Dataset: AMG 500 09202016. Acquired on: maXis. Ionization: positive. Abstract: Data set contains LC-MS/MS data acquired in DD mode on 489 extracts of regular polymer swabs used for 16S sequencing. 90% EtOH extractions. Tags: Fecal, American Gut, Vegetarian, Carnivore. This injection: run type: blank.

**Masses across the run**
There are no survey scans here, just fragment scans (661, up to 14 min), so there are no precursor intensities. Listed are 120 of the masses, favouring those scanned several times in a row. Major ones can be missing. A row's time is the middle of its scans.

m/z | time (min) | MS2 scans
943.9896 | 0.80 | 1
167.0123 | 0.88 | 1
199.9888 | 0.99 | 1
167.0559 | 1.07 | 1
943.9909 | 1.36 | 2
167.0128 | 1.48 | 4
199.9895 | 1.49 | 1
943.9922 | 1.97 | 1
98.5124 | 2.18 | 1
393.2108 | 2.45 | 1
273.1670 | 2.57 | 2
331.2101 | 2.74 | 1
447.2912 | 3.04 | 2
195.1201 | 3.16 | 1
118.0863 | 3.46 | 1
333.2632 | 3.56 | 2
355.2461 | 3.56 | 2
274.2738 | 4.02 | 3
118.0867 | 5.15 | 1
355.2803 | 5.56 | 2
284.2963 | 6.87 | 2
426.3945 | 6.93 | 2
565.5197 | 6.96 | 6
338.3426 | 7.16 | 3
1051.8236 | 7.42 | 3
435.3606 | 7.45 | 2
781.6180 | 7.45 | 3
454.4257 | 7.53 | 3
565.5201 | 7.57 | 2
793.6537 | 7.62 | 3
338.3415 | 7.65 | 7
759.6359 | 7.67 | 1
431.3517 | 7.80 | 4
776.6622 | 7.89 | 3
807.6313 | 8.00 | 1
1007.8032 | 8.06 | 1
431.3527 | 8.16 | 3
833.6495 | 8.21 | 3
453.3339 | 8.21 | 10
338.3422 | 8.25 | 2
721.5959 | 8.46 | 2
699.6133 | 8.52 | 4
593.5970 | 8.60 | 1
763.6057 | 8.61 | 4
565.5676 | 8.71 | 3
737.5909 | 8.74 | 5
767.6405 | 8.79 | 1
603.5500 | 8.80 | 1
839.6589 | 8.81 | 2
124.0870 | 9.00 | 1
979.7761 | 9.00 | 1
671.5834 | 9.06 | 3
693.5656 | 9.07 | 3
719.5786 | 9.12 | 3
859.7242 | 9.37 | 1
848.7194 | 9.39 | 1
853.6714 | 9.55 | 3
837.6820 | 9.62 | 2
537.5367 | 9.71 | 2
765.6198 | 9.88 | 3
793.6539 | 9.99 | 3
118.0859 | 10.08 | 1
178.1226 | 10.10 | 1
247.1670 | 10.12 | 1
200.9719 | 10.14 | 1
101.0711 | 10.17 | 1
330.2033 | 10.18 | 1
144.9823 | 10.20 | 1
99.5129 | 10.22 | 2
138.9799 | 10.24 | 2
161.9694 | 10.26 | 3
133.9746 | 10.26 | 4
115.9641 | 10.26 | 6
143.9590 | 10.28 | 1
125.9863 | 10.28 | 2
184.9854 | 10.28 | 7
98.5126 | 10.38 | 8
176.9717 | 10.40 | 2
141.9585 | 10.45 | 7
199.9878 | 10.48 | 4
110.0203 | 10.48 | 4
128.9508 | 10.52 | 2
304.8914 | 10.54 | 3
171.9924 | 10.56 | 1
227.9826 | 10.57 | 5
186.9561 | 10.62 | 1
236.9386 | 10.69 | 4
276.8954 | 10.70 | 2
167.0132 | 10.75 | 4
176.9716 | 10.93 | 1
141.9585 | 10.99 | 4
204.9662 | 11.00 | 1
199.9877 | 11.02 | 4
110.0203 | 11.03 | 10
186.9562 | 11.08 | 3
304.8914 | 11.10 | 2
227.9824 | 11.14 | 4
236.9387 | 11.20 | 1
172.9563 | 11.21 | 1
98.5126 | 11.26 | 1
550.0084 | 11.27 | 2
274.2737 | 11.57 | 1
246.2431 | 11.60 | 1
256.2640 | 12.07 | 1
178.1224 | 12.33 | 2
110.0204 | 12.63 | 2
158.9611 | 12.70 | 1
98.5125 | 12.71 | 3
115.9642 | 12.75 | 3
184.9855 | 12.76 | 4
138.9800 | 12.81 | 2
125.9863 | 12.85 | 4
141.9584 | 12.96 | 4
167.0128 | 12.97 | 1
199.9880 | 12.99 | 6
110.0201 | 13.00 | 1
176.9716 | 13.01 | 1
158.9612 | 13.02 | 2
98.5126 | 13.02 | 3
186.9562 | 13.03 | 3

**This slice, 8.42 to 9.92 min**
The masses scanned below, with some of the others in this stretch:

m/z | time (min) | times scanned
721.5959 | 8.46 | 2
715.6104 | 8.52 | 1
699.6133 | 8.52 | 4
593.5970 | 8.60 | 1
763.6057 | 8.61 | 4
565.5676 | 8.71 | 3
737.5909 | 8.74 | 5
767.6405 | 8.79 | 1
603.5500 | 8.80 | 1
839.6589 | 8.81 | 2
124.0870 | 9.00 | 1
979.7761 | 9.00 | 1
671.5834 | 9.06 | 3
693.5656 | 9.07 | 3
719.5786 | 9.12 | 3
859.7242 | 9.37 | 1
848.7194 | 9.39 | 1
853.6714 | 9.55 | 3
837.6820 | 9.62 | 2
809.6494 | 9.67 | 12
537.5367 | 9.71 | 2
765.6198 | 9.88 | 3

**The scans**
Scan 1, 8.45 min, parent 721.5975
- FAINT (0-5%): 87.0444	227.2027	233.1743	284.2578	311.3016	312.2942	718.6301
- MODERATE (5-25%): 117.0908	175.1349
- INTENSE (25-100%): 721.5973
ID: Composition C42H82NaO7+; not identified further. Another ion of the same compound would help confirm this.

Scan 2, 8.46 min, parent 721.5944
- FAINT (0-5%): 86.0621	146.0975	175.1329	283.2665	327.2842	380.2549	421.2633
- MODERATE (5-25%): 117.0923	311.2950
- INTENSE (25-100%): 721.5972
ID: Composition C42H82NaO7+; not identified further. Another ion of the same compound would help confirm this.

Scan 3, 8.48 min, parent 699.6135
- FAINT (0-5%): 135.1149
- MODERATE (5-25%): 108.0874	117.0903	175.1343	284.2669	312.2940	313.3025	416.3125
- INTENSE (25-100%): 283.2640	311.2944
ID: Tentatively CCCCCCCCCCCCCCCCCC(=O)OCCOCCOCCOCCOC(=O)CCCCCCCCCCCCCCC or a related isomer (C42H82O7, [M+H]+).
Annotated peaks:
117.0903 C6H13O2+
283.2640 C18H35O2+
311.2944 C20H39O2+

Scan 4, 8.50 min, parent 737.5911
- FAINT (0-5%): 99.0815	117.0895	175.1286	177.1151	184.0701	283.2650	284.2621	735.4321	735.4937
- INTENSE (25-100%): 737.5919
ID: Not annotated.

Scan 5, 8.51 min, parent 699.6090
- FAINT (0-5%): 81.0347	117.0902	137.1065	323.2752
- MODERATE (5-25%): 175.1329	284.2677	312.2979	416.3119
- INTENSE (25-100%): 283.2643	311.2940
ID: Tentatively CCCCCCCCCCCCCCCCCC(=O)OCCOCCOCCOCCOC(=O)CCCCCCCCCCCCCCC or a related isomer (C42H82O7, [M+H]+).
Annotated peaks:
117.0902 C6H13O2+
175.1329 C9H19O3+
283.2643 C18H35O2+
311.2940 C20H39O2+

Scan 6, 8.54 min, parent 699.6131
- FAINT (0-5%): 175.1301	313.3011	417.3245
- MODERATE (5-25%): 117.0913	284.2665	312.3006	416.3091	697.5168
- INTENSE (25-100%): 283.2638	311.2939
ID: Tentatively CCCCCCCCCCCCCCCCCC(=O)OCCOCCOCCOCCOC(=O)CCCCCCCCCCCCCCC or a related isomer (C42H82O7, [M+H]+).
Annotated peaks:
117.0913 C6H13O2+
283.2638 C18H35O2+
311.2939 C20H39O2+

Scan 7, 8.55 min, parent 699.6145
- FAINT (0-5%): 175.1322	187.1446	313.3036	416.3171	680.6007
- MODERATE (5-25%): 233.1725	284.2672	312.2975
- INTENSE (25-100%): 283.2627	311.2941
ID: Tentatively CCCCCCCCCCCCCCCCCC(=O)OCCOCCOCCOCCOC(=O)CCCCCCCCCCCCCCC or a related isomer (C42H82O7, [M+H]+).
Annotated peaks:
175.1322 C9H19O3+
283.2627 C18H35O2+
311.2941 C20H39O2+

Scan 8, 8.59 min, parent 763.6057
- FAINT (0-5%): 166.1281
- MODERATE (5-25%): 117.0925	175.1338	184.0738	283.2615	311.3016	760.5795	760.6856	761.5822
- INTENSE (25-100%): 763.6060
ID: No annotation.

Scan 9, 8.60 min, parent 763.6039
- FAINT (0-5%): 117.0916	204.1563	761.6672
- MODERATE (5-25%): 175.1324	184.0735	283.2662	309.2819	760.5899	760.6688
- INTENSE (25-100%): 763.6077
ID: Not annotated.

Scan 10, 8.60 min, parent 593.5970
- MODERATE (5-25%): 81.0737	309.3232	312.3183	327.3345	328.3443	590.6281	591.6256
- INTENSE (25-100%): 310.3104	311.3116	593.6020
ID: Best ion formula, uncertain: C38H77N2O2+. This spectrum alone may not be enough to confirm it.
Ranked candidates for C38H76N2O2 [M+H]+:
CCCCCCCCCCCCCCCCCC(=O)NCCNC(=O)CCCCCCCCCCCCCCCCC, p=39%
other, p=61%
Annotated peaks:
310.3104 C20H40NO+
327.3345 C20H43N2O+
593.6020 C38H77N2O2+ (precursor)

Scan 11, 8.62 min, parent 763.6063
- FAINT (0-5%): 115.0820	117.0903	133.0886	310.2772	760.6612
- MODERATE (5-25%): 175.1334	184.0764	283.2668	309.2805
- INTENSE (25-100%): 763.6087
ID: Unknown.

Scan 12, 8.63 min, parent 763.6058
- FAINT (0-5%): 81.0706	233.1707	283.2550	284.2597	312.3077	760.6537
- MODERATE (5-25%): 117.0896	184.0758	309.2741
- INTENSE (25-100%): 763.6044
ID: Unassigned.

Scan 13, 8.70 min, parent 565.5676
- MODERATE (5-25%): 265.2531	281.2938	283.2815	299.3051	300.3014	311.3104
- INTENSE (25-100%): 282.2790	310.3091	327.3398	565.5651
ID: Likely N-[2-(hexadecanoylamino)ethyl]octadecanamide, CCCCCCCCCCCCCCCCCC(=O)NCCNC(=O)CCCCCCCCCCCCCCC or a close isomer (C36H72N2O2, [M+H]+).
Annotated peaks:
265.2531 C18H33O+
281.2938 C18H37N2+
282.2790 C18H36NO+
299.3051 C18H39N2O+
310.3091 C20H40NO+
565.5651 C36H73N2O2+ (precursor)

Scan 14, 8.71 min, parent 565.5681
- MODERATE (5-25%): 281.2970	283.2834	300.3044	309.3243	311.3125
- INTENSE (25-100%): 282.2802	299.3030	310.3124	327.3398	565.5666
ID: Best ion formula, uncertain: C36H73N2O2+. This scan alone may not settle the call.

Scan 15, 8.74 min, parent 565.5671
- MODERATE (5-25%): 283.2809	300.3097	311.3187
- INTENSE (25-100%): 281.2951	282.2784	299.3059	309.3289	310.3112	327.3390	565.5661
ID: Likely N-[2-(hexadecanoylamino)ethyl]octadecanamide, CCCCCCCCCCCCCCCCCC(=O)NCCNC(=O)CCCCCCCCCCCCCCC or a close isomer (C36H72N2O2, [M+H]+).
Annotated peaks:
281.2951 C18H37N2+
282.2784 C18H36NO+
299.3059 C18H39N2O+
310.3112 C20H40NO+
565.5661 C36H73N2O2+ (precursor)

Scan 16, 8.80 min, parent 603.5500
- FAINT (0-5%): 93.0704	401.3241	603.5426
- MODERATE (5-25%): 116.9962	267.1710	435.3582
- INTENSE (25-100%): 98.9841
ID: Best ion formula, uncertain: C36H76O4P+. This scan alone may not settle the call.
Ranked candidates for C36H75O4P [M+H]+:
Distearyl phosphate, CCCCCCCCCCCCCCCCCCOP(=O)(O)OCCCCCCCCCCCCCCCCCC, p=17%
tridodecyl phosphate, CCCCCCCCCCCCOP(=O)(OCCCCCCCCCCCC)OCCCCCCCCCCCC, p=10%
tris(5-propan-2-ylnonan-5-yl) phosphate, CCCCC(CCCC)(OP(=O)(OC(CCCC)(CCCC)C(C)C)OC(CCCC)(CCCC)C(C)C)C(C)C, p=3%
other, p=70%
Annotated peaks:
98.9841 H4O4P+
267.1710 C12H28O4P+
435.3582 C24H52O4P+
603.5426 C36H76O4P+ (precursor)

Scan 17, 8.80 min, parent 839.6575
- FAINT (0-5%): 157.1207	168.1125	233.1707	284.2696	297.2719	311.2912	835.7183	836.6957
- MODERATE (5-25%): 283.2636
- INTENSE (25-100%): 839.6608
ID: No annotation.

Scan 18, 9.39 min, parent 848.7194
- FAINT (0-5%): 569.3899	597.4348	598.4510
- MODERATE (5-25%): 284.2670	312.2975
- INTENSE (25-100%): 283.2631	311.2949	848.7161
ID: Tentatively CCCCCCCCCCCCCCCCCC(=O)OCCOCCOCCOCCOCCOCCOCCOC(=O)CCCCCCCCCCCCCCC or a related isomer (C48H94O10, [M+NH4]+). Class: Glycerolipids.
Ranked candidates for C48H94O10 [M+NH4]+:
CCCCCCCCCCCCCCCCCC(=O)OCCOCCOCCOCCOCCOCCOCCOC(=O)CCCCCCCCCCCCCCC, p=44%
other, p=56%
Annotated peaks:
283.2631 C18H35O2+
311.2949 C20H39O2+
848.7161 C48H98NO10+ (precursor)

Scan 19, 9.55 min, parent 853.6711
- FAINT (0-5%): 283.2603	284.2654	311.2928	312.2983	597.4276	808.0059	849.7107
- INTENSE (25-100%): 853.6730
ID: Best ion formula, uncertain: C48H94NaO10+. Another ion of the same compound would help confirm this.

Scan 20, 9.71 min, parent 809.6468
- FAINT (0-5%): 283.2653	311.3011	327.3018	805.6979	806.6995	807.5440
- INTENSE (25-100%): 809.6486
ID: Best ion formula, uncertain: C46H90NaO9+. Another ion of the same compound would help confirm this.

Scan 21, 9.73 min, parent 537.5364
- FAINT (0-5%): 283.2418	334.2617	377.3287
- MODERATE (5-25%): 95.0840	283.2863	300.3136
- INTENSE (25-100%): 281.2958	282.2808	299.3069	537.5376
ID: Best ion formula, uncertain: C34H69N2O2+. This scan alone may not settle the call.

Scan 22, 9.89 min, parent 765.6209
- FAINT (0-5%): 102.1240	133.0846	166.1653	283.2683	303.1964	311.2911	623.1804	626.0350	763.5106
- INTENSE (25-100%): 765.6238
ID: Best ion formula, uncertain: C46H85O8+. This scan alone may not settle the call.

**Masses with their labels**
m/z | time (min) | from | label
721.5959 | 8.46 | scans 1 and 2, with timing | probably [M+Na]+ of the molecule that gives 699.6133 (C42H82O7), usually a lab contaminant
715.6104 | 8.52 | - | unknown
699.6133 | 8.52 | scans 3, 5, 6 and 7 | tentatively CCCCCCCCCCCCCCCCCC(=O)OCCOCCOCCOCCOC(=O)CCCCCCCCCCCCCCC or an isomer, C42H82O7 [M+H]+, usually a lab contaminant
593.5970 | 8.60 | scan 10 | tentatively C38H77N2O2+
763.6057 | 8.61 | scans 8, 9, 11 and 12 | unknown
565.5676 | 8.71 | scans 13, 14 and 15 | likely N-[2-(hexadecanoylamino)ethyl]octadecanamide or an isomer, C36H72N2O2 [M+H]+, usually a lab contaminant
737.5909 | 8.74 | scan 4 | unknown
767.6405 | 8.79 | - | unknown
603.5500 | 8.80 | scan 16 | tentatively C36H76O4P+
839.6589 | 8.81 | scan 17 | unknown
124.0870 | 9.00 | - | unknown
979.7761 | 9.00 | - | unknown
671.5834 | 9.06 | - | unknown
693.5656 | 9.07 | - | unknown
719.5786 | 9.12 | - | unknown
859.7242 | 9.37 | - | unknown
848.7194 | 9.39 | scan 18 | tentatively CCCCCCCCCCCCCCCCCC(=O)OCCOCCOCCOCCOCCOCCOCCOC(=O)CCCCCCCCCCCCCCC or an isomer, C48H94O10 [M+NH4]+, usually a lab contaminant
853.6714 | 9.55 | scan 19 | tentatively C48H94NaO10+
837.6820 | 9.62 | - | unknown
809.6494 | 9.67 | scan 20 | tentatively C46H90NaO9+
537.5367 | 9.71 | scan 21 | tentatively C34H69N2O2+
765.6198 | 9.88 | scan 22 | tentatively C46H85O8+

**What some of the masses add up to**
- At 8.52 min, 2 masses probably come from one molecule, tentatively CCCCCCCCCCCCCCCCCC(=O)OCCOCCOCCOCCOC(=O)CCCCCCCCCCCCCCC or an isomer (C42H82O7), usually a lab contaminant: 699.6133 [M+H]+ and 721.5959 [M+Na]+.